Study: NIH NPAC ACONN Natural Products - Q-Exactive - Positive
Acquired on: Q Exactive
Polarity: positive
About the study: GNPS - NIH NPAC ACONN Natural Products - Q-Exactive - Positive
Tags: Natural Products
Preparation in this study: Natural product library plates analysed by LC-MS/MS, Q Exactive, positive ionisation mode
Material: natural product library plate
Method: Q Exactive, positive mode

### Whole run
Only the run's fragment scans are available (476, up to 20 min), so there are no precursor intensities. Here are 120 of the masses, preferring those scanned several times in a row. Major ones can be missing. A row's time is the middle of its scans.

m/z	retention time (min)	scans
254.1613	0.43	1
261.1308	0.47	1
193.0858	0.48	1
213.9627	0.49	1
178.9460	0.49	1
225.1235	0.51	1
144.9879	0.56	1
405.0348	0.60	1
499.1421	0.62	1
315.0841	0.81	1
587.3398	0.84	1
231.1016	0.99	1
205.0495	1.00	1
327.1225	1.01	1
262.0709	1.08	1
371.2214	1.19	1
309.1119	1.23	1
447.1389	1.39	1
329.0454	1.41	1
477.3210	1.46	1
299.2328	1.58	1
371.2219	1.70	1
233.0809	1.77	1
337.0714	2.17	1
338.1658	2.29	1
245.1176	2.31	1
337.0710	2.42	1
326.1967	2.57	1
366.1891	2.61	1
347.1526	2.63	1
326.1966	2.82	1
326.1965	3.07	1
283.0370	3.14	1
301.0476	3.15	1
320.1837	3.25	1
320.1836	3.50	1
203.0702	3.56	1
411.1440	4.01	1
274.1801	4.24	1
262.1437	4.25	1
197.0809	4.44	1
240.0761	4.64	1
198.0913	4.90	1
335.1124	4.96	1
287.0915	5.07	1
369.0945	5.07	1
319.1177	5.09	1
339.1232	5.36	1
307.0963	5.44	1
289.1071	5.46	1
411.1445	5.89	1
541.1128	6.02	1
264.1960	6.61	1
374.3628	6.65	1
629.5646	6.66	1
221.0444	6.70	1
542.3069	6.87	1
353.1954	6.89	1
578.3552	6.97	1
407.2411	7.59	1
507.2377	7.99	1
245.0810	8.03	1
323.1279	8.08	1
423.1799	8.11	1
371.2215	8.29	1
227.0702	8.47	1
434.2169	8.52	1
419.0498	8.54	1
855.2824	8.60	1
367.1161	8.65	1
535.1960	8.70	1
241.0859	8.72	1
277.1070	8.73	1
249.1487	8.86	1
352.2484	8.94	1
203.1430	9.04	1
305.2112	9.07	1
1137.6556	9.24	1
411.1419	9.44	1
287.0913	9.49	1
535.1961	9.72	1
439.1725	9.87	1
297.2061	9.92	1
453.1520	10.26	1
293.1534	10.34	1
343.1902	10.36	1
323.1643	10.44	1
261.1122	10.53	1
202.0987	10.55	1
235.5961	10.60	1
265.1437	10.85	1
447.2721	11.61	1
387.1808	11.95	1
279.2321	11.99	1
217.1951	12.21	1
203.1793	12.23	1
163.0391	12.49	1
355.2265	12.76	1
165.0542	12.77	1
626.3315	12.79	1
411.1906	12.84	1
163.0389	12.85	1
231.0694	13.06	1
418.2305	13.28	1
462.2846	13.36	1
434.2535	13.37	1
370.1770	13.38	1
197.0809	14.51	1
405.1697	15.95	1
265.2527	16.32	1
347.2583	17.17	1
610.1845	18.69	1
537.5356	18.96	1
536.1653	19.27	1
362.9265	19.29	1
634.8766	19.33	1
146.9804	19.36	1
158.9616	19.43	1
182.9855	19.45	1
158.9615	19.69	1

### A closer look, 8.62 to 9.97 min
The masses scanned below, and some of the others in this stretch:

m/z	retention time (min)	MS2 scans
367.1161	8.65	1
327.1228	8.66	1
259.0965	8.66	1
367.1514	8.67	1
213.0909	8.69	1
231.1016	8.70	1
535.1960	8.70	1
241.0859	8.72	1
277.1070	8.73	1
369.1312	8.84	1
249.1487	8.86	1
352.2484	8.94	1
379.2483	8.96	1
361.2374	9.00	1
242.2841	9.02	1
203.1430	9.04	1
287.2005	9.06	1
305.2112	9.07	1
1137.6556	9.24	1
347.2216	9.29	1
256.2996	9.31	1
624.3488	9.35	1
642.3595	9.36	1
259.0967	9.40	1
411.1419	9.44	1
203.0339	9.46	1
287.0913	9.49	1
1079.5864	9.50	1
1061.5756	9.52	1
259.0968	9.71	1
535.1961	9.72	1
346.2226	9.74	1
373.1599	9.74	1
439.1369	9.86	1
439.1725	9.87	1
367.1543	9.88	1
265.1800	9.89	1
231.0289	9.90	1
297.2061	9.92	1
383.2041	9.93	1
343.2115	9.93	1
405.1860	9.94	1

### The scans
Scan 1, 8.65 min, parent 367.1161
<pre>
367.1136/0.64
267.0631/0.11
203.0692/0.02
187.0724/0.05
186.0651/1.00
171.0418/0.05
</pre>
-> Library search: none. Candidate ion formulas, none certain: C14H24O9P+, score 0.13.

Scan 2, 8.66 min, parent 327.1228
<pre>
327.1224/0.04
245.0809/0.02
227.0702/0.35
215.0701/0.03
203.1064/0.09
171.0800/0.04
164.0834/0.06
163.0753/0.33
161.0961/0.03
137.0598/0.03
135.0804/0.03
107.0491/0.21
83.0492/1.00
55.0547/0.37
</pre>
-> Ion formula C19H19O5+; adduct and structure open. Class: Coumarins and derivatives.
Peaks: 55.0547 = C4H7+; 83.0492 = C5H7O+; 107.0491 = C7H7O+; 163.0753 = C10H11O2+ (C9H8O3 lost); 203.1064 = C13H15O2+ (C6H4O3 lost); 227.0702 = C14H11O3+ (C5H8O2 lost); 327.1224 = C19H19O5+ precursor

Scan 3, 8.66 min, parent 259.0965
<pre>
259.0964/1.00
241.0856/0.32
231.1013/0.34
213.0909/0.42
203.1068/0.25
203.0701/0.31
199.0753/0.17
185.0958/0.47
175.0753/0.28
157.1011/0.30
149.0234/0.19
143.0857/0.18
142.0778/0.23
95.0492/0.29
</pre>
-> Ion formula C15H15O4+; adduct and structure open.
Peaks: 95.0492 = C6H7O+ (C9H8O3 lost); 142.0778 = C11H10+•; 143.0857 = C11H11+ (C4H4O4 lost); 149.0234 = C8H5O3+ (C7H10O lost); 157.1011 = C12H13+ (C3H2O4 lost); 175.0753 = C11H11O2+ (C4H4O2 lost); 185.0958 = C13H13O+ (C2H2O3 lost); 199.0753 = C13H11O2+ (C2H4O2 lost); 203.0701 = C12H11O3+ (C3H4O lost); 203.1068 = C13H15O2+ (C2O2 lost); 213.0909 = C14H13O2+ (CH2O2 lost); 231.1013 = C14H15O3+ (CO lost); 241.0856 = C15H13O3+ (H2O lost); 259.0964 = C15H15O4+ precursor

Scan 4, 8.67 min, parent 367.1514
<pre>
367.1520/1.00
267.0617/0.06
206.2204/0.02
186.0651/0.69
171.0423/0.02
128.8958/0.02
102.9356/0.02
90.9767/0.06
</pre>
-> Ion C20H24NaO5+, likely [M+Na]+ of C20H24O5; structure open. This ion alone may not settle the call.
Peaks: 186.0651 = C10H11NaO2+•; 367.1520 = C20H24NaO5+ precursor

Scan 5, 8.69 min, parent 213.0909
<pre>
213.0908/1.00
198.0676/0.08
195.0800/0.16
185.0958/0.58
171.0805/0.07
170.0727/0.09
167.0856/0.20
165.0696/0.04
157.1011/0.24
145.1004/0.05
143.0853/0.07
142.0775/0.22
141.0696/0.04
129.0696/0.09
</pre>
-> Ion formula C14H13O2+; adduct and structure open.
Peaks: 129.0696 = C10H9+ (C4H4O2 lost); 141.0696 = C11H9+ (C3H4O2 lost); 142.0775 = C11H10+•; 143.0853 = C11H11+ (C3H2O2 lost); 157.1011 = C12H13+ (C2O2 lost); 165.0696 = C13H9+ (CH4O2 lost); 167.0856 = C13H11+ (CH2O2 lost); 170.0727 = C12H10O+•; 171.0805 = C12H11O+ (C2H2O lost); 185.0958 = C13H13O+ (CO lost); 195.0800 = C14H11O+ (H2O lost); 198.0676 = C13H10O2+•; 213.0908 = C14H13O2+ precursor

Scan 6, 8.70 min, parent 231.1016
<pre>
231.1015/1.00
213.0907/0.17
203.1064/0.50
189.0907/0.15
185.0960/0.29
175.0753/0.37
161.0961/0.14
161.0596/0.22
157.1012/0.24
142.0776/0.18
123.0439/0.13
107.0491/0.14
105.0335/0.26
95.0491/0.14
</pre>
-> Ion formula C14H15O3+; adduct and structure open.
Peaks: 95.0491 = C6H7O+ (C8H8O2 lost); 105.0335 = C7H5O+ (C7H10O2 lost); 107.0491 = C7H7O+ (C7H8O2 lost); 123.0439 = C7H7O2+ (C7H8O lost); 142.0776 = C11H10+•; 157.1012 = C12H13+ (C2H2O3 lost); 161.0596 = C10H9O2+ (C4H6O lost); 161.0961 = C11H13O+ (C3H2O2 lost); 175.0753 = C11H11O2+ (C3H4O lost); 185.0960 = C13H13O+ (CH2O2 lost); 189.0907 = C12H13O2+ (C2H2O lost); 203.1064 = C13H15O2+ (CO lost); 213.0907 = C14H13O2+ (H2O lost); 231.1015 = C14H15O3+ precursor

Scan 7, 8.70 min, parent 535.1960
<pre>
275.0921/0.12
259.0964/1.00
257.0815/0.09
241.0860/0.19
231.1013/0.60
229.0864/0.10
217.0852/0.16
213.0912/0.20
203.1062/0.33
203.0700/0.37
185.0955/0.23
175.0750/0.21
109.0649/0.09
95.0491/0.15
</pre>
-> Ion formula C30H31O9+; adduct and structure open.
Peaks: 95.0491 = C6H7O+; 109.0649 = C7H9O+; 175.0750 = C11H11O2+; 185.0955 = C13H13O+; 203.0700 = C12H11O3+; 203.1062 = C13H15O2+; 213.0912 = C14H13O2+; 217.0852 = C13H13O3+; 229.0864 = C14H13O3+; 231.1013 = C14H15O3+; 241.0860 = C15H13O3+; 257.0815 = C15H13O4+; 259.0964 = C15H15O4+; 275.0921 = C15H15O5+

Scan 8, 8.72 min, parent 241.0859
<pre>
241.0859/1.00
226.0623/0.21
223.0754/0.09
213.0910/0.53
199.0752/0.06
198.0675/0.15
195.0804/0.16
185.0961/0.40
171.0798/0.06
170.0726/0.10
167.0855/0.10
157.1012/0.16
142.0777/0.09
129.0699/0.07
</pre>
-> Ion formula C15H13O3+; adduct and structure open.
Peaks: 129.0699 = C10H9+ (C5H4O3 lost); 142.0777 = C11H10+•; 157.1012 = C12H13+ (C3O3 lost); 167.0855 = C13H11+ (C2H2O3 lost); 170.0726 = C12H10O+•; 171.0798 = C12H11O+ (C3H2O2 lost); 185.0961 = C13H13O+ (C2O2 lost); 195.0804 = C14H11O+ (CH2O2 lost); 198.0675 = C13H10O2+•; 199.0752 = C13H11O2+ (C2H2O lost); 213.0910 = C14H13O2+ (CO lost); 223.0754 = C15H11O2+ (H2O lost); 226.0623 = C14H10O3+•; 241.0859 = C15H13O3+ precursor

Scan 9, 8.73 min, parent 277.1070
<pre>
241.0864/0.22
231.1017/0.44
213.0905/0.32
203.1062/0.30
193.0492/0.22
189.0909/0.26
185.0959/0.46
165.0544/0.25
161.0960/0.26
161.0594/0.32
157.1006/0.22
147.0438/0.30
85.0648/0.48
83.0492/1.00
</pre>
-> Ion formula C15H17O5+; adduct and structure open.
Peaks: 83.0492 = C5H7O+ (C10H10O4 lost); 85.0648 = C5H9O+ (C10H8O4 lost); 147.0438 = C9H7O2+ (C6H10O3 lost); 157.1006 = C12H13+ (C3H4O5 lost); 161.0594 = C10H9O2+ (C5H8O3 lost); 161.0960 = C11H13O+ (C4H4O4 lost); 165.0544 = C9H9O3+ (C6H8O2 lost); 185.0959 = C13H13O+ (C2H4O4 lost); 189.0909 = C12H13O2+ (C3H4O3 lost); 193.0492 = C10H9O4+ (C5H8O lost); 203.1062 = C13H15O2+ (C2H2O3 lost); 213.0905 = C14H13O2+ (CH2O2 + H2O lost); 231.1017 = C14H15O3+ (CH2O2 lost); 241.0864 = C15H13O3+ (2 H2O lost)

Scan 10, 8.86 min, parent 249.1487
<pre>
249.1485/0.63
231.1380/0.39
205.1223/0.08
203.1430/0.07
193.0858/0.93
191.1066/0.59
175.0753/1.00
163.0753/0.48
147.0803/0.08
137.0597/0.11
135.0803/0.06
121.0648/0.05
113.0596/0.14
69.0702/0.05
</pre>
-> Ion formula C15H21O3+; adduct and structure open.
Peaks: 69.0702 = C5H9+ (C10H12O3 lost); 113.0596 = C6H9O2+ (C9H12O lost); 121.0648 = C8H9O+ (C7H12O2 lost); 135.0803 = C9H11O+ (C6H10O2 lost); 137.0597 = C8H9O2+ (C7H12O lost); 147.0803 = C10H11O+ (C5H10O2 lost); 163.0753 = C10H11O2+ (C5H10O lost); 175.0753 = C11H11O2+ (C4H10O lost); 191.1066 = C12H15O2+ (C3H6O lost); 193.0858 = C11H13O3+ (C4H8 lost); 203.1430 = C14H19O+ (CH2O2 lost); 205.1223 = C13H17O2+ (C2H4O lost); 231.1380 = C15H19O2+ (H2O lost); 249.1485 = C15H21O3+ precursor

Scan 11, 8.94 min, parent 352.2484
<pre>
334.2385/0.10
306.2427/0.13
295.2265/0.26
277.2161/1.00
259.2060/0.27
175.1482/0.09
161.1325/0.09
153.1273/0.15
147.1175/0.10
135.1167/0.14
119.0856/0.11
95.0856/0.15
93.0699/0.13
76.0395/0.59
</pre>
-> Ion formula C20H34NO4+; adduct and structure open. Class: Carboxylic acids and derivatives.
Peaks: 76.0395 = C2H6NO2+; 93.0699 = C7H9+; 95.0856 = C7H11+; 119.0856 = C9H11+; 135.1167 = C10H15+; 147.1175 = C11H15+; 153.1273 = C10H17O+ (C10H17NO3 lost); 161.1325 = C12H17+ (C8H17NO4 lost); 175.1482 = C13H19+ (C7H15NO4 lost); 259.2060 = C18H27O+ (C2H7NO3 lost); 277.2161 = C18H29O2+ (C2H5NO2 lost); 295.2265 = C18H31O3+ (C2H3NO lost); 306.2427 = C19H32NO2+ (CH2O2 lost); 334.2385 = C20H32NO3+ (H2O lost)

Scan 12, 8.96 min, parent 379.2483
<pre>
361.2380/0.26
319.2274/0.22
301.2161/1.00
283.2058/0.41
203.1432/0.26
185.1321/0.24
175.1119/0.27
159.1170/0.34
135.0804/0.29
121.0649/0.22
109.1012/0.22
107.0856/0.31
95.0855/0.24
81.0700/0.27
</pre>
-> [M+H]+ of 5-[5-(acetyloxymethyl)-1,2,4a-trimethyl-7-oxo-3,4,8,8a-tetrahydro-2H-naphthalen-1-yl]-3-methylpentanoic acid (C22H34O5); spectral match. CC(=O)OCC1=CC(=O)CC2C1(C)CCC(C)C2(C)CCC(C)CC(=O)O.
Peaks: 81.0700 = C6H9+; 95.0855 = C7H11+; 107.0856 = C8H11+; 109.1012 = C8H13+; 121.0649 = C8H9O+; 135.0804 = C9H11O+; 159.1170 = C12H15+; 175.1119 = C12H15O+; 185.1321 = C14H17+ (C8H18O5 lost); 203.1432 = C14H19O+ (C8H16O4 lost); 283.2058 = C20H27O+; 301.2161 = C20H29O2+ (C2H6O3 lost); 319.2274 = C20H31O3+ (C2H4O2 lost); 361.2380 = C22H33O4+ (H2O lost)

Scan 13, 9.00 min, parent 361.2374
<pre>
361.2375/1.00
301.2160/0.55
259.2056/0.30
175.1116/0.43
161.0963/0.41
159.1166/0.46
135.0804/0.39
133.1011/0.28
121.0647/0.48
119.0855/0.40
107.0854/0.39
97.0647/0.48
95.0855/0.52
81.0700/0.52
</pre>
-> Appears at about the same time as scan 12, and together they fit one molecule, C22H34O5, as [M+H]+ there and [M+H-H2O]+ here. The ion is then C22H33O4+.
Peaks: 81.0700 = C6H9+; 95.0855 = C7H11+; 97.0647 = C6H9O+; 107.0854 = C8H11+; 119.0855 = C9H11+; 121.0647 = C8H9O+; 133.1011 = C10H13+; 135.0804 = C9H11O+; 159.1166 = C12H15+; 161.0963 = C11H13O+; 175.1116 = C12H15O+ (C10H18O3 lost); 259.2056 = C18H27O+ (C4H6O3 lost); 301.2160 = C20H29O2+ (C2H4O2 lost); 361.2375 = C22H33O4+ precursor

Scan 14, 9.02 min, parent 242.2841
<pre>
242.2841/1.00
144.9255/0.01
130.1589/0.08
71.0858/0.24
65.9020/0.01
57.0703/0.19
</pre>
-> Ion formula C16H36N+; adduct and structure open. Class: Organonitrogen compounds.
Peaks: 57.0703 = C4H9+ (C12H27N lost); 71.0858 = C5H11+ (C11H25N lost); 130.1589 = C8H20N+ (C8H16 lost); 242.2841 = C16H36N+ precursor

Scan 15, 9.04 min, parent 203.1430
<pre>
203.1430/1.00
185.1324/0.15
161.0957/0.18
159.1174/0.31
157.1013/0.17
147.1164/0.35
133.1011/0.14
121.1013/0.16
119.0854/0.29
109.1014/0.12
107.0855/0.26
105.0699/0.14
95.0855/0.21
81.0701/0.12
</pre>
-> Ion formula C14H19O+; adduct and structure open.
Peaks: 81.0701 = C6H9+ (C8H10O lost); 95.0855 = C7H11+ (C7H8O lost); 105.0699 = C8H9+ (C6H10O lost); 107.0855 = C8H11+ (C6H8O lost); 109.1014 = C8H13+ (C6H6O lost); 119.0854 = C9H11+ (C5H8O lost); 121.1013 = C9H13+ (C5H6O lost); 133.1011 = C10H13+ (C4H6O lost); 147.1164 = C11H15+ (C3H4O lost); 157.1013 = C12H13+ (C2H6O lost); 159.1174 = C12H15+ (C2H4O lost); 161.0957 = C11H13O+ (C3H6 lost); 185.1324 = C14H17+ (H2O lost); 203.1430 = C14H19O+ precursor

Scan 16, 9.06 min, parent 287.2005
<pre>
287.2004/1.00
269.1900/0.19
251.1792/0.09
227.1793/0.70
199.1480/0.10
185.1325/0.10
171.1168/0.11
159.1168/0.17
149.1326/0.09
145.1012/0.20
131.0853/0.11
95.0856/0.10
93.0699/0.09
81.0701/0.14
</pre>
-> Ion formula C19H27O2+; adduct and structure open.
Peaks: 81.0701 = C6H9+; 93.0699 = C7H9+ (C12H18O2 lost); 95.0856 = C7H11+ (C12H16O2 lost); 131.0853 = C10H11+ (C9H16O2 lost); 145.1012 = C11H13+ (C8H14O2 lost); 149.1326 = C11H17+ (C8H10O2 lost); 159.1168 = C12H15+ (C7H12O2 lost); 171.1168 = C13H15+ (C6H12O2 lost); 185.1325 = C14H17+ (C5H10O2 lost); 199.1480 = C15H19+ (C4H8O2 lost); 227.1793 = C17H23+ (C2H4O2 lost); 251.1792 = C19H23+ (2 H2O lost); 269.1900 = C19H25O+ (H2O lost); 287.2004 = C19H27O2+ precursor

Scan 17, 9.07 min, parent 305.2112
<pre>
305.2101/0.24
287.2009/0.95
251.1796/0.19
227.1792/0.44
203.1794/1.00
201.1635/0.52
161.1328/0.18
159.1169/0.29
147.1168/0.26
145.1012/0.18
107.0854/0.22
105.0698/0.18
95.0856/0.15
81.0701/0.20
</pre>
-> Ion formula C19H29O3+; adduct and structure open.
Candidates for C19H28O3 [M+H]+, with the chance of each: CC1C=CC2=CCCCCC2C1CCC1CC(O)CC(=O)O1, p=0.09; CC1CCC2C(C=CC(C)C2CCC2CC(=O)CC(=O)O2)C1 (in silico), p=0.08; something else, p=0.83
Peaks: 81.0701 = C6H9+; 95.0856 = C7H11+; 105.0698 = C8H9+; 107.0854 = C8H11+ (C11H18O3 lost); 145.1012 = C11H13+ (C8H16O3 lost); 147.1168 = C11H15+ (C8H14O3 lost); 159.1169 = C12H15+ (C7H14O3 lost); 161.1328 = C12H17+ (C7H12O3 lost); 201.1635 = C15H21+ (C4H8O3 lost); 203.1794 = C15H23+ (C4H6O3 lost); 227.1792 = C17H23+ (C2H6O3 lost); 251.1796 = C19H23+ (3 H2O lost); 287.2009 = C19H27O2+ (H2O lost); 305.2101 = C19H29O3+ precursor

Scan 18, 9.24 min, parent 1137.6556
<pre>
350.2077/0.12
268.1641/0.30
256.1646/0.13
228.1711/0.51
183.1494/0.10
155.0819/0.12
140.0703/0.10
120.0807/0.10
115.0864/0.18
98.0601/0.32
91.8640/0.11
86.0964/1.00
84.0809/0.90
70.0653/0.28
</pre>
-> Tentatively CCC(C)C1NC(=O)C(CCC(N)=O)N(C)C(=O)C(C(C)C)N(C)C(=O)CNC(=O)C2CCCN2C(=O)C(Cc2ccccc2)NC(=O)C(C(C)CC)OC(=O)C(CCC(=O)O)N(C)C(=O)C(C(C)C)NC(=O)C2CCCCN2C1=O or a related isomer (C57H88N10O14, [M+H]+).
Peaks: 70.0653 = C4H8N+; 84.0809 = C5H10N+; 86.0964 = C5H12N+; 98.0601 = C5H8NO+; 115.0864 = C5H11N2O+; 120.0807 = C8H10N+; 140.0703 = C7H10NO2+; 155.0819 = C7H11N2O2+; 183.1494 = C10H19N2O+; 228.1711 = C11H22N3O2+; 256.1646 = C12H22N3O3+; 268.1641 = C11H20N6O2+•

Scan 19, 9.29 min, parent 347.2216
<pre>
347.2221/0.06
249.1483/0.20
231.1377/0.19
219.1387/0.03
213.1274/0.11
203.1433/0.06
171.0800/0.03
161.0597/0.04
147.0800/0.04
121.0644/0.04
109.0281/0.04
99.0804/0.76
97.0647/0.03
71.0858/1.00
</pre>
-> Ion formula C21H31O4+; adduct and structure open.
Peaks: 71.0858 = C5H11+; 99.0804 = C6H11O+; 109.0281 = C6H5O2+; 203.1433 = C14H19O+ (C7H12O3 lost); 213.1274 = C15H17O+ (C6H14O3 lost); 231.1377 = C15H19O2+ (C6H12O2 lost); 249.1483 = C15H21O3+ (C6H10O lost); 347.2221 = C21H31O4+ precursor

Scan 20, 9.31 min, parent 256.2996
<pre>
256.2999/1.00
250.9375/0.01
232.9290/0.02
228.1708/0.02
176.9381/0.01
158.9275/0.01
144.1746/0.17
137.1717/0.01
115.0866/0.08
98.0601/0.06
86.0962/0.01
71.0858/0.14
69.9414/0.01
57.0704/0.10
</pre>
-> Ion formula C17H38N+; adduct and structure open. Class: Organonitrogen compounds.
Peaks: 57.0704 = C4H9+ (C13H29N lost); 71.0858 = C5H11+ (C12H27N lost); 86.0962 = C5H12N+ (C12H26 lost); 144.1746 = C9H22N+ (C8H16 lost); 256.2999 = C17H38N+ precursor

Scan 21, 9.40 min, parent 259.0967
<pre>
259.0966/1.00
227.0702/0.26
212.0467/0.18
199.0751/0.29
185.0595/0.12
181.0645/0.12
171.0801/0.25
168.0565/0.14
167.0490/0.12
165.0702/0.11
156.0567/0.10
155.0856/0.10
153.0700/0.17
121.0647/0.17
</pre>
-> Ion formula C15H15O4+; adduct and structure open.
Peaks: 121.0647 = C8H9O+ (C7H6O3 lost); 153.0700 = C12H9+ (C3H6O4 lost); 155.0856 = C12H11+ (C3H4O4 lost); 156.0567 = C11H8O+•; 165.0702 = C13H9+ (C2H6O4 lost); 167.0490 = C12H7O+ (C3H8O3 lost); 168.0565 = C12H8O+•; 171.0801 = C12H11O+ (C3H4O3 lost); 181.0645 = C13H9O+ (C2H6O3 lost); 185.0595 = C12H9O2+ (C3H6O2 lost); 199.0751 = C13H11O2+ (C2H4O2 lost); 212.0467 = C13H8O3+•; 227.0702 = C14H11O3+ (CH4O lost); 259.0966 = C15H15O4+ precursor

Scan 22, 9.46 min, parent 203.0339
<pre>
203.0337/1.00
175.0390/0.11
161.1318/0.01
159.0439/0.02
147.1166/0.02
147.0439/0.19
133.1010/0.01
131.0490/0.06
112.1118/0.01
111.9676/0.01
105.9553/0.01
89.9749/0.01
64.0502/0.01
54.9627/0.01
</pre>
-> Ion formula C11H7O4+; adduct and structure open. Class: Coumarins and derivatives.
Peaks: 131.0490 = C9H7O+ (C2O3 lost); 147.0439 = C9H7O2+ (C2O2 lost); 159.0439 = C10H7O2+ (CO2 lost); 175.0390 = C10H7O3+ (CO lost); 203.0337 = C11H7O4+ precursor

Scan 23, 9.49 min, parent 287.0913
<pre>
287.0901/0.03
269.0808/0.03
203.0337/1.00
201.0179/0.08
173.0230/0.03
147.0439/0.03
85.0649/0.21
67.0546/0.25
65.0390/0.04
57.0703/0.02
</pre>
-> Ion C16H15O5+, likely [M+H]+ of C16H14O5; structure open. Class: Coumarins and derivatives.
Candidates, with the chance of each: Heraclenin, CC1(C)OC1COc1c2occc2cc2ccc(=O)oc12 as [M+H]+, p=0.27; HY-N3480, C=C(C)C(O)COc1c2occc2cc2ccc(=O)oc12 as [M+H]+, p=0.07; Heraclenol, CC(C)(O)C(O)COc1c2occc2cc2ccc(=O)oc12 as [M+H-H2O]+, p=0.05; something else, p=0.61
Peaks: 65.0390 = C5H5+; 67.0546 = C5H7+; 85.0649 = C5H9O+; 203.0337 = C11H7O4+ (C5H8O lost); 287.0901 = C16H15O5+ precursor

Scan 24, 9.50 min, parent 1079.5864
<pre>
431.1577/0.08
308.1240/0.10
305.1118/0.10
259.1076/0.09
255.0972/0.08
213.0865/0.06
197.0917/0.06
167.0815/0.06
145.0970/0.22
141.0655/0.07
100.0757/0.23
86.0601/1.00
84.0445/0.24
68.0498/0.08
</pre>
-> Putatively Pneumocandin A0 (C51H82N8O17, [M+H]+): CCC(C)CC(C)CCCCCCCCC(O)=NC1CC(O)C(O)N=C(O)C2C(O)C(C)CN2C(=O)C(C(O)CC(=N)O)N=C(O)C(C(O)C(O)c2ccc(O)cc2)N=C(O)C2CC(O)CN2C(=O)C(C(C)O)N=C1O Chain, branch and double-bond positions are not determined.
Peaks: 84.0445 = C4H6NO+; 86.0601 = C4H8NO+; 100.0757 = C5H10NO+; 141.0655 = C6H9N2O2+; 145.0970 = C6H13N2O2+; 167.0815 = C8H11N2O2+; 197.0917 = C9H13N2O3+; 213.0865 = C9H13N2O4+; 255.0972 = C11H15N2O5+; 259.1076 = C14H15N2O3+; 308.1240 = C14H18N3O5+; 431.1577 = C21H19N8O3+

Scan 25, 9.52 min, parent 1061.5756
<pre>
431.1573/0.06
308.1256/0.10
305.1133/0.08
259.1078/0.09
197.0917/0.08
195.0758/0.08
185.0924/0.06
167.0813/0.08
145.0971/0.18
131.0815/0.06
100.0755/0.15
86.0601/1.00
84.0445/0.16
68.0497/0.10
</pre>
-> Comes out with scan 24, and together they fit one molecule, C51H82N8O17, as [M+H]+ there and [M+H-H2O]+ here. Tentatively Pneumocandin A0, CCC(C)CC(C)CCCCCCCCC(=O)NC1CC(O)C(O)NC(=O)C2C(O)C(C)CN2C(=O)C(C(O)CC(N)=O)NC(=O)C(C(O)C(O)c2ccc(O)cc2)NC(=O)C2CC(O)CN2C(=O)C(C(C)O)NC1=O or a related isomer (C51H82N8O17, [M+H-H2O]+). Class: Carboxylic acids and derivatives.
Peaks: 68.0497 = C4H6N+; 84.0445 = C4H6NO+; 86.0601 = C4H8NO+; 100.0755 = C5H10NO+; 131.0815 = C5H11N2O2+; 145.0971 = C6H13N2O2+; 167.0813 = C8H11N2O2+; 185.0924 = C8H13N2O3+; 195.0758 = C9H11N2O3+; 197.0917 = C9H13N2O3+; 259.1078 = C14H15N2O3+; 305.1133 = C15H17N2O5+; 308.1256 = C15H14N7O+

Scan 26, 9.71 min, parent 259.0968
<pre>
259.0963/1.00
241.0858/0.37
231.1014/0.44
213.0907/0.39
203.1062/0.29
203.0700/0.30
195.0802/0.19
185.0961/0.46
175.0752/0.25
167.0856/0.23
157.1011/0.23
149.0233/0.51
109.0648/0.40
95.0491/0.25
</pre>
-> Ion formula C15H15O4+; adduct and structure open.
Peaks: 95.0491 = C6H7O+ (C9H8O3 lost); 109.0648 = C7H9O+ (C8H6O3 lost); 149.0233 = C8H5O3+ (C7H10O lost); 157.1011 = C12H13+ (C3H2O4 lost); 167.0856 = C13H11+ (C2H4O4 lost); 175.0752 = C11H11O2+ (C4H4O2 lost); 185.0961 = C13H13O+ (C2H2O3 lost); 195.0802 = C14H11O+ (CH2O2 + H2O lost); 203.0700 = C12H11O3+ (C3H4O lost); 203.1062 = C13H15O2+ (C2O2 lost); 213.0907 = C14H13O2+ (CH2O2 lost); 231.1014 = C14H15O3+ (CO lost); 241.0858 = C15H13O3+ (H2O lost); 259.0963 = C15H15O4+ precursor

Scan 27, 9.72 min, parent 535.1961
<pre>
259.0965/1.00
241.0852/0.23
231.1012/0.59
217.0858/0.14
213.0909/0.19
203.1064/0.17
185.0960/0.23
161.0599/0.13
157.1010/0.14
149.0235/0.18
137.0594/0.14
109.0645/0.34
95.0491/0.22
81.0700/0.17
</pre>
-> Ion formula C30H31O9+; adduct and structure open. Class: Naphthopyrans.
Peaks: 81.0700 = C6H9+; 95.0491 = C6H7O+; 109.0645 = C7H9O+; 137.0594 = C8H9O2+; 149.0235 = C8H5O3+; 157.1010 = C12H13+; 161.0599 = C10H9O2+; 185.0960 = C13H13O+; 203.1064 = C13H15O2+; 213.0909 = C14H13O2+; 217.0858 = C13H13O3+; 231.1012 = C14H15O3+; 241.0852 = C15H13O3+; 259.0965 = C15H15O4+

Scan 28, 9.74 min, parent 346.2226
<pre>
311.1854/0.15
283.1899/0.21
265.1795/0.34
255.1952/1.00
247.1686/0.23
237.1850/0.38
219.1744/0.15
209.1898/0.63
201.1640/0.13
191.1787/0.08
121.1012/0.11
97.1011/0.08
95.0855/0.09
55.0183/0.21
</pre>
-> C17H28O6, [M+NH4]+: 2-[(1S)-1-carboxyundecyl]-5-oxotetrahydrofuran-2-carboxylic acid or an isomer (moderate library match). CCCCCCCCCCC(C(=O)O)C1(C(=O)O)CCC(=O)O1 Chain isomers are possible. (Organic acids and derivatives / Carboxylic acids and derivatives).
Peaks: 201.1640 = C15H21+; 209.1898 = C14H25O+ (C3H7NO5 lost); 237.1850 = C15H25O2+ (C2H7NO4 lost); 247.1686 = C16H23O2+; 255.1952 = C15H27O3+ (C2H5NO3 lost); 265.1795 = C16H25O3+; 283.1899 = C16H27O4+ (CH5NO2 lost); 311.1854 = C17H27O5+ (H2O + NH3 lost)

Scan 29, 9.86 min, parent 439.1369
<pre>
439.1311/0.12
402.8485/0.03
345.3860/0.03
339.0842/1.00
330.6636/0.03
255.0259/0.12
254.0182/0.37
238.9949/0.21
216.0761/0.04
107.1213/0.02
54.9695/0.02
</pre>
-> Ion C22H24NaO8+, likely [M+Na]+ of C22H24O8; structure open. Class: Coumarins and derivatives.
Candidates for C22H24O8 [M+Na]+, with the chance of each: CC=C(C)C(=O)OC(COc1c2occc2c(OC)c2ccc(=O)oc12)C(C)(C)O, p=0.19; CC=C(C)C(=O)OC(C)(C)C(O)COc1c2occc2c(OC)c2ccc(=O)oc12 (in silico), p=0.04; something else, p=0.77
Peaks: 254.0182 = C12H7NaO5+•; 255.0259 = C12H8NaO5+ (C10H16O3 lost); 339.0842 = C17H16NaO6+ (C5H8O2 lost); 439.1311 = C22H24NaO8+ precursor

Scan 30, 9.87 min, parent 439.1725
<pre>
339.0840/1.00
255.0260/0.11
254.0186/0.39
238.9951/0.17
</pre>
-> Ion formula C23H28NaO7+; adduct and structure open.
Peaks: 254.0186 = C12H7NaO5+•; 255.0260 = C12H8NaO5+ (C11H20O2 lost); 339.0840 = C17H16NaO6+ (C6H12O lost)

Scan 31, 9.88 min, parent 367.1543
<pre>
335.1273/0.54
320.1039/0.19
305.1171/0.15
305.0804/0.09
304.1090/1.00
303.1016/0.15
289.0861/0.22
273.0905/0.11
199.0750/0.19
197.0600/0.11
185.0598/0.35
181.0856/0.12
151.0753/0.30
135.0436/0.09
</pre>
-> Tentative composition C22H23O5+.
Peaks: 135.0436 = C8H7O2+; 151.0753 = C9H11O2+; 181.0856 = C10H13O3+ (C12H10O2 lost); 185.0598 = C12H9O2+ (C10H14O3 lost); 197.0600 = C13H9O2+ (C9H14O3 lost); 199.0750 = C13H11O2+ (C9H12O3 lost); 273.0905 = C19H13O2+; 289.0861 = C19H13O3+; 303.1016 = C20H15O3+; 304.1090 = C20H16O3+•; 305.0804 = C19H13O4+; 305.1171 = C20H17O3+ (C2H6O2 lost); 320.1039 = C20H16O4+•; 335.1273 = C21H19O4+ (CH4O lost)

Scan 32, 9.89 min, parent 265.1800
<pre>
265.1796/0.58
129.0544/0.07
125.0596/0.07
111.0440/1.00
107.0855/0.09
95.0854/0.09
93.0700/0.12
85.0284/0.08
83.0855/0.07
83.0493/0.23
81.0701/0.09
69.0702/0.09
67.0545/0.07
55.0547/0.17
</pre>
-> Ion formula C16H25O3+; adduct and structure open.
Peaks: 55.0547 = C4H7+; 67.0545 = C5H7+ (C11H18O3 lost); 69.0702 = C5H9+ (C11H16O3 lost); 81.0701 = C6H9+ (C10H16O3 lost); 83.0493 = C5H7O+ (C11H18O2 lost); 83.0855 = C6H11+ (C10H14O3 lost); 85.0284 = C4H5O2+ (C12H20O lost); 93.0700 = C7H9+ (C9H16O3 lost); 95.0854 = C7H11+ (C9H14O3 lost); 107.0855 = C8H11+ (C8H14O3 lost); 111.0440 = C6H7O2+ (C10H18O lost); 125.0596 = C7H9O2+ (C9H16O lost); 129.0544 = C6H9O3+ (C10H16 lost); 265.1796 = C16H25O3+ precursor

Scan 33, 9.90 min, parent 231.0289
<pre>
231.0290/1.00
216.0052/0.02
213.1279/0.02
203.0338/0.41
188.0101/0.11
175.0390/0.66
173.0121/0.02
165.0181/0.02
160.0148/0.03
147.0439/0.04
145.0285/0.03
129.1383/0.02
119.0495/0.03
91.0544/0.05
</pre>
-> Ion formula C12H7O5+; adduct and structure open.
Peaks: 147.0439 = C9H7O2+ (C3O3 lost); 175.0390 = C10H7O3+ (C2O2 lost); 203.0338 = C11H7O4+ (CO lost); 231.0290 = C12H7O5+ precursor

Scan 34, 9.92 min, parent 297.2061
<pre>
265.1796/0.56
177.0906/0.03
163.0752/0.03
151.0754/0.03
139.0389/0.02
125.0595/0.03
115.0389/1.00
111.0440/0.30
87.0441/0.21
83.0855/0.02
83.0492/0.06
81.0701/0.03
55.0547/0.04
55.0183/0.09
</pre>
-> Tentative composition C17H29O4+.
Peaks: 55.0183 = C3H3O+; 55.0547 = C4H7+; 83.0492 = C5H7O+; 87.0441 = C4H7O2+; 111.0440 = C6H7O2+ (C11H22O2 lost); 115.0389 = C5H7O3+ (C12H22O lost); 265.1796 = C16H25O3+ (CH4O lost)

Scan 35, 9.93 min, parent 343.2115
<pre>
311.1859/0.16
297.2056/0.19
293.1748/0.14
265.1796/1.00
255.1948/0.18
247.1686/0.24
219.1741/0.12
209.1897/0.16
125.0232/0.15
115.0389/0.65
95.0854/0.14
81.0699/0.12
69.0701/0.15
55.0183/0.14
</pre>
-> Ion formula C18H31O6+; adduct and structure open.
Peaks: 55.0183 = C3H3O+; 69.0701 = C5H9+; 81.0699 = C6H9+; 95.0854 = C7H11+; 115.0389 = C5H7O3+; 125.0232 = C6H5O3+; 209.1897 = C14H25O+ (C4H6O5 lost); 219.1741 = C15H23O+ (C3H8O5 lost); 247.1686 = C16H23O2+; 255.1948 = C15H27O3+ (C3H4O3 lost); 265.1796 = C16H25O3+ (C2H6O3 lost); 293.1748 = C17H25O4+; 297.2056 = C17H29O4+ (CH2O2 lost); 311.1859 = C17H27O5+ (CH4O lost)

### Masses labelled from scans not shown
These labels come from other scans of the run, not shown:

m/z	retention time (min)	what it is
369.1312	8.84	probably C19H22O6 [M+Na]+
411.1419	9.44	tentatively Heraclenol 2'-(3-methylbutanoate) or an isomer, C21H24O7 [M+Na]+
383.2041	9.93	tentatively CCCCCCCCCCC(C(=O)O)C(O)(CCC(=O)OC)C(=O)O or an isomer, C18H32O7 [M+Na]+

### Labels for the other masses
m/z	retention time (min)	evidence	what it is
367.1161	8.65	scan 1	unknown
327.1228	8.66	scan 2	C19H19O5+
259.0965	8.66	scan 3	C15H15O4+
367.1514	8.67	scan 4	probably C20H24O5 [M+Na]+
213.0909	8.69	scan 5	C14H13O2+
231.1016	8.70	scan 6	C14H15O3+
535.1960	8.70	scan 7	C30H31O9+
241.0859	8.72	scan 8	C15H13O3+
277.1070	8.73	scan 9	C15H17O5+
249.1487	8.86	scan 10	C15H21O3+
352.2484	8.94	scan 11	C20H34NO4+
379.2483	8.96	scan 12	putatively 5-[5-(acetyloxymethyl)-1,2,4a-trimethyl-7-oxo-3,4,8,8a-tetrahydro-2H-naphthalen-1-yl]-3-methylpentanoic acid, C22H34O5 [M+H]+
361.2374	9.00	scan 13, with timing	probably [M+H-H2O]+ of the molecule that gives 379.2483 (C22H34O5)
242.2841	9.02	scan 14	C16H36N+
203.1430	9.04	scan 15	C14H19O+
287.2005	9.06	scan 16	C19H27O2+
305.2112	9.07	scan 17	C19H29O3+
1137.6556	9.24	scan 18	tentatively CCC(C)C1NC(=O)C(CCC(N)=O)N(C)C(=O)C(C(C)C)N(C)C(=O)CNC(=O)C2CCCN2C(=O)C(Cc2ccccc2)NC(=O)C(C(C)CC)OC(=O)C(CCC(=O)O)N(C)C(=O)C(C(C)C)NC(=O)C2CCCCN2C1=O or an isomer, C57H88N10O14 [M+H]+
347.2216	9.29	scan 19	C21H31O4+
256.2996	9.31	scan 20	C17H38N+
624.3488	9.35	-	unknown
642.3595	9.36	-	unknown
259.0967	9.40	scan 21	C15H15O4+
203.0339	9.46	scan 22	C11H7O4+
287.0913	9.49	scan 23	probably C16H14O5 [M+H]+
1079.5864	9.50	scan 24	putatively Pneumocandin A0 or an isomer, C51H82N8O17 [M+H]+
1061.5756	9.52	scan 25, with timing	probably [M+H-H2O]+ of the molecule that gives 1079.5864 (putatively Pneumocandin A0 or an isomer)
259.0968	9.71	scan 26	C15H15O4+
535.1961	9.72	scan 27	C30H31O9+
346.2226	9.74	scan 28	tentatively 2-[(1S)-1-carboxyundecyl]-5-oxotetrahydrofuran-2-carboxylic acid or an isomer, C17H28O6 [M+NH4]+
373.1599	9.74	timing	probably [M+2Na-H]+ of the molecule that gives 346.2226 (C17H28O6)
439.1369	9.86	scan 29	probably C22H24O8 [M+Na]+
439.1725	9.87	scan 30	C23H28NaO7+
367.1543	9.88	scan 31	tentatively C22H23O5+
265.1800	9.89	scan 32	C16H25O3+
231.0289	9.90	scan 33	C12H7O5+
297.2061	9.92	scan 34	tentatively C17H29O4+
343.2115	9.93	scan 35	C18H31O6+
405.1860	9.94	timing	probably [M+2Na-H]+ of the molecule that gives 383.2041 (tentatively CCCCCCCCCCC(C(=O)O)C(O)(CCC(=O)OC)C(=O)O or an isomer)

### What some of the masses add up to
- At 8.96 min, 2 masses probably come from one molecule, putatively 5-[5-(acetyloxymethyl)-1,2,4a-trimethyl-7-oxo-3,4,8,8a-tetrahydro-2H-naphthalen-1-yl]-3-methylpentanoic acid (C22H34O5): 379.2483 [M+H]+ and 361.2374 [M+H-H2O]+.
- At 9.50 min, 2 masses probably come from one molecule, putatively Pneumocandin A0 or an isomer (C51H82N8O17): 1079.5864 [M+H]+ and 1061.5756 [M+H-H2O]+.
- At 9.74 min, 2 masses probably come from one molecule, tentatively 2-[(1S)-1-carboxyundecyl]-5-oxotetrahydrofuran-2-carboxylic acid or an isomer (C17H28O6): 346.2226 [M+NH4]+ and 373.1599 [M+2Na-H]+.
- At 9.93 min, 2 masses probably come from one molecule, tentatively CCCCCCCCCCC(C(=O)O)C(O)(CCC(=O)OC)C(=O)O or an isomer (C18H32O7): 383.2041 [M+Na]+ and 405.1860 [M+2Na-H]+.